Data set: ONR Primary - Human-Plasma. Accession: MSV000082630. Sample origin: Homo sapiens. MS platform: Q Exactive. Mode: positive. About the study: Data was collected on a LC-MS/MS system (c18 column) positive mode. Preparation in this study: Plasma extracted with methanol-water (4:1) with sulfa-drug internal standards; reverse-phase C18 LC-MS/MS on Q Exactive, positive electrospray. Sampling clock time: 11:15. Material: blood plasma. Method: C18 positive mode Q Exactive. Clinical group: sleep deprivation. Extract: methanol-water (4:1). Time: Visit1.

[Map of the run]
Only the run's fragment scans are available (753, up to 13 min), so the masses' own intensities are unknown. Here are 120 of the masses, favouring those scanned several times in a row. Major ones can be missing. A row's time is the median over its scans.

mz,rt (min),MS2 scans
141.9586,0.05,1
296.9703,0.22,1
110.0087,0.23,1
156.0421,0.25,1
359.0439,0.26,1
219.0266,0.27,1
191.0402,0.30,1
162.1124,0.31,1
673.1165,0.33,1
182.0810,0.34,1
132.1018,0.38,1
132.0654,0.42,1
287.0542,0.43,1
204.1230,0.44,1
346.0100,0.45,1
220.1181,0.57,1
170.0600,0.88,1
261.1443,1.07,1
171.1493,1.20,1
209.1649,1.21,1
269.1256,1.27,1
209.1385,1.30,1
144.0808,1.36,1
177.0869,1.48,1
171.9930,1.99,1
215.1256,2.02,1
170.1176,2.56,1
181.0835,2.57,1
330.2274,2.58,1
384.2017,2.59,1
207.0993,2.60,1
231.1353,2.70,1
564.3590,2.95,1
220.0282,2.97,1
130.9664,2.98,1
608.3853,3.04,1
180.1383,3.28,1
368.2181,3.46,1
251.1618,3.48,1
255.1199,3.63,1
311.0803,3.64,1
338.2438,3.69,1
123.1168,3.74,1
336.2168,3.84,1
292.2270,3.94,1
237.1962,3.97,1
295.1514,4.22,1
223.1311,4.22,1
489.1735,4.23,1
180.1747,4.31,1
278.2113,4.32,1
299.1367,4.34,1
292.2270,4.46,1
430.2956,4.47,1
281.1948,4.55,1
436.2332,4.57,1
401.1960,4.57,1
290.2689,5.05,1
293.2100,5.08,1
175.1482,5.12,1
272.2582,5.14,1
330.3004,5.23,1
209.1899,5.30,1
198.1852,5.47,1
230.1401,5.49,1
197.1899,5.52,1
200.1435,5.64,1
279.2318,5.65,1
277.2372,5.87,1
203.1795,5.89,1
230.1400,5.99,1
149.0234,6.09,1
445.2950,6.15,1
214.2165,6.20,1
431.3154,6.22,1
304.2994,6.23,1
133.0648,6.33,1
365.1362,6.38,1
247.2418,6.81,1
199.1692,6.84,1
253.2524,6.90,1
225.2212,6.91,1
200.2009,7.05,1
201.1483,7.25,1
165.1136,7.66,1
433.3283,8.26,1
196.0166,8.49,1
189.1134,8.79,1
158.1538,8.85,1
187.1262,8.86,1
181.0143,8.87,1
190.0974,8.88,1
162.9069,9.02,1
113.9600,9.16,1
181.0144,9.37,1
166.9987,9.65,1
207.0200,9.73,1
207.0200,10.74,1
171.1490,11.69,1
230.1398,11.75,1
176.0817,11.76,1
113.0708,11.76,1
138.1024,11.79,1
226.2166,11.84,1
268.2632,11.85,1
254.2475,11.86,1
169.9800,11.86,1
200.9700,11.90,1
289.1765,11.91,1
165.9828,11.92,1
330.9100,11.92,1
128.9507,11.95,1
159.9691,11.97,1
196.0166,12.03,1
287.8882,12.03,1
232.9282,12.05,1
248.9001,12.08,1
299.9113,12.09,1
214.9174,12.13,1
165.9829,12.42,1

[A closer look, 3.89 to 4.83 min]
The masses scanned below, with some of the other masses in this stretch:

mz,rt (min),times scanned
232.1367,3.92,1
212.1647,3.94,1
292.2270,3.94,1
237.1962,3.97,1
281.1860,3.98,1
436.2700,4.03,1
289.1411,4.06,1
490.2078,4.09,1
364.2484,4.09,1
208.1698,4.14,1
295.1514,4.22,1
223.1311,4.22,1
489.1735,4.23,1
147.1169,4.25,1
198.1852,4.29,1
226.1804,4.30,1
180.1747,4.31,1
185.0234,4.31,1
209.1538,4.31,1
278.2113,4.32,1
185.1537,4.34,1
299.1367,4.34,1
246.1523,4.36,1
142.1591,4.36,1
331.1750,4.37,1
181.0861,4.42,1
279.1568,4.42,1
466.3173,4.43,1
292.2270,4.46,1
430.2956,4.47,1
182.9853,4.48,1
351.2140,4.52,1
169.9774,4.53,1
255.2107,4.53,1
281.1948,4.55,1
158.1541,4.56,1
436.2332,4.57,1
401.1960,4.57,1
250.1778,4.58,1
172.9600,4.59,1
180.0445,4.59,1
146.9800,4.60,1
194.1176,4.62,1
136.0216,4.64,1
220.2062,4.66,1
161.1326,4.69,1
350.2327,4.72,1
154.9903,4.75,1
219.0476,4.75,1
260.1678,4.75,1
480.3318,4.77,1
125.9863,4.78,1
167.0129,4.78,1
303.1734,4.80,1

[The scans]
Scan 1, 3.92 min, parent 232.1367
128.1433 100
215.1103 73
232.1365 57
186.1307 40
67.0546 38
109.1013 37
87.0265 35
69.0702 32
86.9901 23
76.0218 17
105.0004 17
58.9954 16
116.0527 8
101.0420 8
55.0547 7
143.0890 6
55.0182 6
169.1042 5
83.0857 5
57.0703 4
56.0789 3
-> [M+H]+ of C11H21NO2S, probably 2-heptyl-1,3-thiazolidine-4-carboxylic acid, CCCCCCCC1NC(C(=O)O)CS1.
Peak assignments:
- 55.0182 = C3H3O+
- 55.0547 = C4H7+
- 57.0703 = C4H9+ (*CCCC)
- 58.9954 = C2H3S+
- 67.0546 = C5H7+
- 69.0702 = C5H9+
- 76.0218 = C2H6NS+
- 83.0857 = C6H11+
- 86.9901 = C3H3OS+
- 87.0265 = C4H7S+
- 101.0420 = C5H9S+
- 105.0004 = C3H5O2S+
- 109.1013 = C8H13+
- 116.0527 = C5H10NS+
- 128.1433 = C8H18N+
- 143.0890 = C8H15S+ (C3H7NO2 lost)
- 169.1042 = C10H17S+ (CH5NO2 lost)
- 186.1307 = C10H20NS+ (CH2O2 lost)
- 215.1103 = C11H19O2S+ (NH3 lost)
- 232.1365 = precursor
Possible structures for C11H21NO2S [M+H]+ (probability):
- 2-heptyl-1,3-thiazolidine-4-carboxylic acid, CCCCCCCC1NC(C(=O)O)CS1: 0.71
- 2-heptan-3-yl-1,3-thiazolidine-4-carboxylic acid, CCCCC(CC)C1NC(C(=O)O)CS1: 0.03
- not listed: 0.26

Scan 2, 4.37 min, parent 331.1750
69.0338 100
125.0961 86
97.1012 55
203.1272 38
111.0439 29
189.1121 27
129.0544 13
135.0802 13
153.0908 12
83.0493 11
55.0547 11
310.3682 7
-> C16H27O7+; most likely C16H26O7 as [M+H]+. No structure assigned.
Peak assignments:
- 55.0547 = C4H7+
- 69.0338 = C4H5O+
- 83.0493 = C5H7O+
- 97.1012 = C7H13+
- 111.0439 = C6H7O2+
- 125.0961 = C8H13O+
- 129.0544 = C6H9O3+
- 135.0802 = C9H11O+
- 153.0908 = C9H13O2+
- 189.1121 = C9H17O4+
- 203.1272 = C10H19O4+
Possible structures for C16H26O7 [M+H]+ (probability):
- COC(=O)CCCCCCCC(=O)OC1COC2C(O)COC12 (in silico): 0.19
- not listed: 0.81

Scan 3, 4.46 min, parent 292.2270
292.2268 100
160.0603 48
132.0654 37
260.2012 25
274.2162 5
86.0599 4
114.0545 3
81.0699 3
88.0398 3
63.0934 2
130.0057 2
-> The ion is C18H30NO2+. A better scan would help confirm this.

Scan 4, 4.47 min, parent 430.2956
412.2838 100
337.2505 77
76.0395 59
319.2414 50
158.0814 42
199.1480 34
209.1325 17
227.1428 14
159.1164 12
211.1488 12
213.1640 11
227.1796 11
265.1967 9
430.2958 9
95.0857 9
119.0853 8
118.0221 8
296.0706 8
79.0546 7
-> [M+H-2H2O]+ of C26H43NO6, probably glycocholic acid, CC(CCC(=O)NCC(=O)O)C1CCC2C3C(O)CC4CC(O)CCC4(C)C3CC(O)C12C.
Peak assignments:
- 76.0395 = C2H6NO2+
- 79.0546 = C6H7+
- 95.0857 = C7H11+
- 119.0853 = C9H11+
- 158.0814 = C7H12NO3+ (*C(C)CCC(=O)NCC(=O)O)
- 159.1164 = C12H15+
- 199.1480 = C15H19+
- 209.1325 = C16H17+
- 211.1488 = C16H19+
- 213.1640 = C16H21+
- 227.1428 = C16H19O+
- 227.1796 = C17H23+
- 319.2414 = C24H31+
- 412.2838 = C26H38NO3+ (H2O lost)
- 430.2958 = precursor
Possible structures for C26H43NO6 [M+H-2H2O]+ (probability):
- glycocholic acid, CC(CCC(=O)NCC(=O)O)C1CCC2C3C(O)CC4CC(O)CCC4(C)C3CC(O)C12C: 0.84
- not listed: 0.16

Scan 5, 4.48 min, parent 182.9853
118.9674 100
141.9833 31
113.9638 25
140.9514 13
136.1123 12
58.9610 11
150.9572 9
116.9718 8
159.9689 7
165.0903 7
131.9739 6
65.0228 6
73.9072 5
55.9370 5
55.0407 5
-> Reads as inorganic or metal-containing ion.

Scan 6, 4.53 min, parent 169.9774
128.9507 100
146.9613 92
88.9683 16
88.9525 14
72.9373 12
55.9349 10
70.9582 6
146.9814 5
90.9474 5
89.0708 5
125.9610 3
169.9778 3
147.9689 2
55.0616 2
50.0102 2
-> Reads as inorganic or metal-containing ion.

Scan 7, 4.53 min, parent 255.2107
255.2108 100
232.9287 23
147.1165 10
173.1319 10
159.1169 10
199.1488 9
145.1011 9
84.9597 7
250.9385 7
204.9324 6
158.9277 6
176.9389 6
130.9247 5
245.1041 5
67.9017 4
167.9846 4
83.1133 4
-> Best ion formula, uncertain: C19H27+. A better scan would help confirm this.

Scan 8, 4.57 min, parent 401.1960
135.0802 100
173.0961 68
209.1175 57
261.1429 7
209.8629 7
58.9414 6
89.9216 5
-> C23H29O6+; most likely C23H28O6 as [M+H]+. No structure assigned.
Peak assignments:
- 135.0802 = C9H11O+
- 173.0961 = C12H13O+
- 209.1175 = C12H17O3+

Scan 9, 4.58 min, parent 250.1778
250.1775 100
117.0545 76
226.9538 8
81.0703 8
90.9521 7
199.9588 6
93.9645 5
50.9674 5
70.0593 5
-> The ion is C13H25NNaO2+. This ion alone may not settle the call.
Peak assignments:
- 81.0703 = C6H9+
- 250.1775 = precursor

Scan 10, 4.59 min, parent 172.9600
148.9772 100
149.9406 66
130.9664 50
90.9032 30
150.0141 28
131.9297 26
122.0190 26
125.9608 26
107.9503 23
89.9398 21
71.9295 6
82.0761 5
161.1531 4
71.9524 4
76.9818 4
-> Reads as inorganic or metal-containing ion.

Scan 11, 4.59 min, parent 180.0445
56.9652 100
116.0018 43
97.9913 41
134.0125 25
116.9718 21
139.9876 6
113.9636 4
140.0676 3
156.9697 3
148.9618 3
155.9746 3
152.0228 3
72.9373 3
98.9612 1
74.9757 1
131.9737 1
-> Probably not a sample metabolite as such: calcium adduct ion, CaC6H10N3O+.

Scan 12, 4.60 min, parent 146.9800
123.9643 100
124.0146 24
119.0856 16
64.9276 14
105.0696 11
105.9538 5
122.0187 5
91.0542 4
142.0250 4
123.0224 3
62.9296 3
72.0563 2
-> Reads as inorganic or metal-containing ion. A better scan would help confirm this.

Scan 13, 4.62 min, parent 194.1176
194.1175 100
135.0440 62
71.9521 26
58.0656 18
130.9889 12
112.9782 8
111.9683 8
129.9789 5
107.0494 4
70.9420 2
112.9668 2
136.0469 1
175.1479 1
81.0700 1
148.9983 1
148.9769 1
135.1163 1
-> C11H16NO2+; most likely C11H16NO2 as [M]+. No structure assigned.
Peak assignments:
- 58.0656 = C3H8N+
- 107.0494 = C7H7O+ (C4H9NO lost)
- 135.0440 = C8H7O2+ (C3H9N lost)
- 194.1175 = precursor
Possible structures for C11H16NO2 [M]+ (probability):
- (4-carboxyphenyl)methyl-trimethylazanium, C[N+](C)(C)Cc1ccc(C(=O)O)cc1: 0.48
- (3-carboxyphenyl)methyl-trimethylazanium, C[N+](C)(C)Cc1cccc(C(=O)O)c1: 0.03
- not listed: 0.49

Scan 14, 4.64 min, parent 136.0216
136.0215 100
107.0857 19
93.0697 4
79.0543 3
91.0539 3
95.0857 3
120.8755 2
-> Unassigned.

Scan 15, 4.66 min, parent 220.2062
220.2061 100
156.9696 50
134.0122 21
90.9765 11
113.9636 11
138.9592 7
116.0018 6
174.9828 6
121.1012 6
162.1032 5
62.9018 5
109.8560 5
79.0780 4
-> Reads as inorganic or metal-containing ion. A better scan would help confirm this.

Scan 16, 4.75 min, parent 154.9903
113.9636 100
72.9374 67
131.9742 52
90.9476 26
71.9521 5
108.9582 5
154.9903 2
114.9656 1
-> Reads as inorganic or metal-containing ion.

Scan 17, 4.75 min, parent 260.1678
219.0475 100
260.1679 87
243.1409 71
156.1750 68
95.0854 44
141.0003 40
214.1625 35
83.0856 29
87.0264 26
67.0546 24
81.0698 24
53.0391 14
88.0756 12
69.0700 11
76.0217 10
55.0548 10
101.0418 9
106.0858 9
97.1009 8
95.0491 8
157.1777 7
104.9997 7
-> The ion is C13H26NO2S+.
Peak assignments:
- 53.0391 = C4H5+
- 55.0548 = C4H7+
- 67.0546 = C5H7+
- 69.0700 = C5H9+
- 76.0217 = C2H6NS+
- 81.0698 = C6H9+
- 83.0856 = C6H11+
- 87.0264 = C4H7S+
- 88.0756 = C4H10NO+
- 95.0491 = C6H7O+
- 95.0854 = C7H11+
- 97.1009 = C7H13+
- 101.0418 = C5H9S+
- 104.9997 = C3H5O2S+
- 106.0858 = C4H12NO2+
- 156.1750 = C10H22N+
- 214.1625 = C12H24NS+ (CH2O2 lost)
- 243.1409 = C13H23O2S+ (NH3 lost)
- 260.1679 = precursor

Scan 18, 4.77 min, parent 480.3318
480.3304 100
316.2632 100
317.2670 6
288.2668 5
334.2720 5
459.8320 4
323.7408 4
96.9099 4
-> The ion is C27H46NO6+. A better scan would help confirm this.
Peak assignments:
- 316.2632 = C21H34NO+
- 480.3304 = precursor

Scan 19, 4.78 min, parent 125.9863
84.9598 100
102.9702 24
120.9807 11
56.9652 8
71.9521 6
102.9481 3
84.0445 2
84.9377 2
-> Probably not a sample metabolite as such: calcium adduct ion, CaC3H4NO2+.

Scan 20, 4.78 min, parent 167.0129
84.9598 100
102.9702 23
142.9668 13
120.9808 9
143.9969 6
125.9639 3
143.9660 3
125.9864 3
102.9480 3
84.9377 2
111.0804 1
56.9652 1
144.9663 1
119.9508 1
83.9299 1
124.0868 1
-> Reads as inorganic or metal-containing ion.

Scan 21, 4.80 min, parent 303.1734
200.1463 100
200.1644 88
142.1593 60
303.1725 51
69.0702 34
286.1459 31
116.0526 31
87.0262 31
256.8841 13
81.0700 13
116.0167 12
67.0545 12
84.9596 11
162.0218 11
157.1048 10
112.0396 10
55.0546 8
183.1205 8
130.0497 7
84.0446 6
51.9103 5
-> Likely 2-[(2-octyl-1,3-thiazolidine-4-carbonyl)amino]acetic acid, CCCCCCCCC1NC(C(=O)NCC(=O)O)CS1 or a close isomer (C14H26N2O3S, [M+H]+). Likely class: Carboxylic acids and derivatives.
Peak assignments:
- 55.0546 = C4H7+
- 67.0545 = C5H7+
- 69.0702 = C5H9+
- 81.0700 = C6H9+
- 84.0446 = C4H6NO+
- 87.0262 = C4H7S+
- 112.0396 = C5H6NO2+
- 116.0167 = C4H6NOS+
- 116.0526 = C5H10NS+
- 130.0497 = C5H8NO3+
- 142.1593 = C9H20N+
- 157.1048 = C9H17S+
- 162.0218 = C5H8NO3S+
- 183.1205 = C11H19S+
- 200.1463 = C11H22NS+
- 200.1644 = C11H22NO2+
- 303.1725 = precursor

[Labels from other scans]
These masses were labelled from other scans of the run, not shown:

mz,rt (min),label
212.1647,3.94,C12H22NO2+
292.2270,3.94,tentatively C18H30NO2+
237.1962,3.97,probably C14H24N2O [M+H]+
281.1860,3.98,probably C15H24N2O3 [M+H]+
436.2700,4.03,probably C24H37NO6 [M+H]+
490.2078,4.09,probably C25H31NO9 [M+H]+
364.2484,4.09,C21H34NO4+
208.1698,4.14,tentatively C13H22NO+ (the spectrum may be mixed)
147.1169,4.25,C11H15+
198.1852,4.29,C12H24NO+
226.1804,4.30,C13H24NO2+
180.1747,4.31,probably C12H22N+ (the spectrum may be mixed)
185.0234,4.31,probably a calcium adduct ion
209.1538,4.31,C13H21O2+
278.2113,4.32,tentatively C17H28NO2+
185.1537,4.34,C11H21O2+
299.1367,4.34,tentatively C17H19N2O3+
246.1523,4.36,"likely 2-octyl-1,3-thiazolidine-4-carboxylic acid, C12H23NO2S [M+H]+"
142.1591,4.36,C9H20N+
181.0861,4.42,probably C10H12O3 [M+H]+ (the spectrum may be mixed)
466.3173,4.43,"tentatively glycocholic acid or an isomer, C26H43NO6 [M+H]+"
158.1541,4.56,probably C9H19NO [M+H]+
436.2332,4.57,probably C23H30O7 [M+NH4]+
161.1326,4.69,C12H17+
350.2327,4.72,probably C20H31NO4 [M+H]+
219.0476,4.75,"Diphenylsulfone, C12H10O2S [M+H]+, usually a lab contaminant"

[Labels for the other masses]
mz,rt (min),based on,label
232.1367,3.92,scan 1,"likely 2-heptyl-1,3-thiazolidine-4-carboxylic acid, C11H21NO2S [M+H]+"
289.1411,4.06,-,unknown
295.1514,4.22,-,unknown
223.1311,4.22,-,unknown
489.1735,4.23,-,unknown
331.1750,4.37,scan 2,probably C16H26O7 [M+H]+
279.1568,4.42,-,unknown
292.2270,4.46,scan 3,probably C18H30NO2+
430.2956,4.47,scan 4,"likely glycocholic acid, C26H43NO6 [M+H-2H2O]+"
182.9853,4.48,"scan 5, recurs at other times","probably an inorganic or metal-containing ion (perhaps background, or a peak's tail)"
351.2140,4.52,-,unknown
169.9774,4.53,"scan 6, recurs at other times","probably an inorganic or metal-containing ion (perhaps background, or a peak's tail)"
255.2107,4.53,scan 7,tentatively C19H27+
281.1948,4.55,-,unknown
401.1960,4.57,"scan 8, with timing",probably [M+H-H2O]+ of the molecule that gives 436.2332 (C23H30O7)
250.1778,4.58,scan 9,probably C13H25NNaO2+
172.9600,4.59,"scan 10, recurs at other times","probably an inorganic or metal-containing ion (perhaps background, or a peak's tail)"
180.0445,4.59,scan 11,probably a calcium adduct ion
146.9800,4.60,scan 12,probably an inorganic or metal-containing ion
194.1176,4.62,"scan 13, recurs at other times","probably C11H16NO2 [M]+ (perhaps background, or a peak's tail)"
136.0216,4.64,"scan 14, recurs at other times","unknown (perhaps background, or a peak's tail)"
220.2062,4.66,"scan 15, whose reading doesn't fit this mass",unknown
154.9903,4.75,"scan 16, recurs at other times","probably an inorganic or metal-containing ion (perhaps background, or a peak's tail)"
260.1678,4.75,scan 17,C13H26NO2S+
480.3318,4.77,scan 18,probably C27H46NO6+
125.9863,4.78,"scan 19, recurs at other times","probably a calcium adduct ion (perhaps background, or a peak's tail)"
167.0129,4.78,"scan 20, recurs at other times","probably an inorganic or metal-containing ion (perhaps background, or a peak's tail)"
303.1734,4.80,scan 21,"likely 2-[(2-octyl-1,3-thiazolidine-4-carbonyl)amino]acetic acid or an isomer, C14H26N2O3S [M+H]+"

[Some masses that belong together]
- At 4.57 min, 2 masses probably come from one molecule, C23H30O7: 436.2332 [M+NH4]+ and 401.1960 [M+H-H2O]+.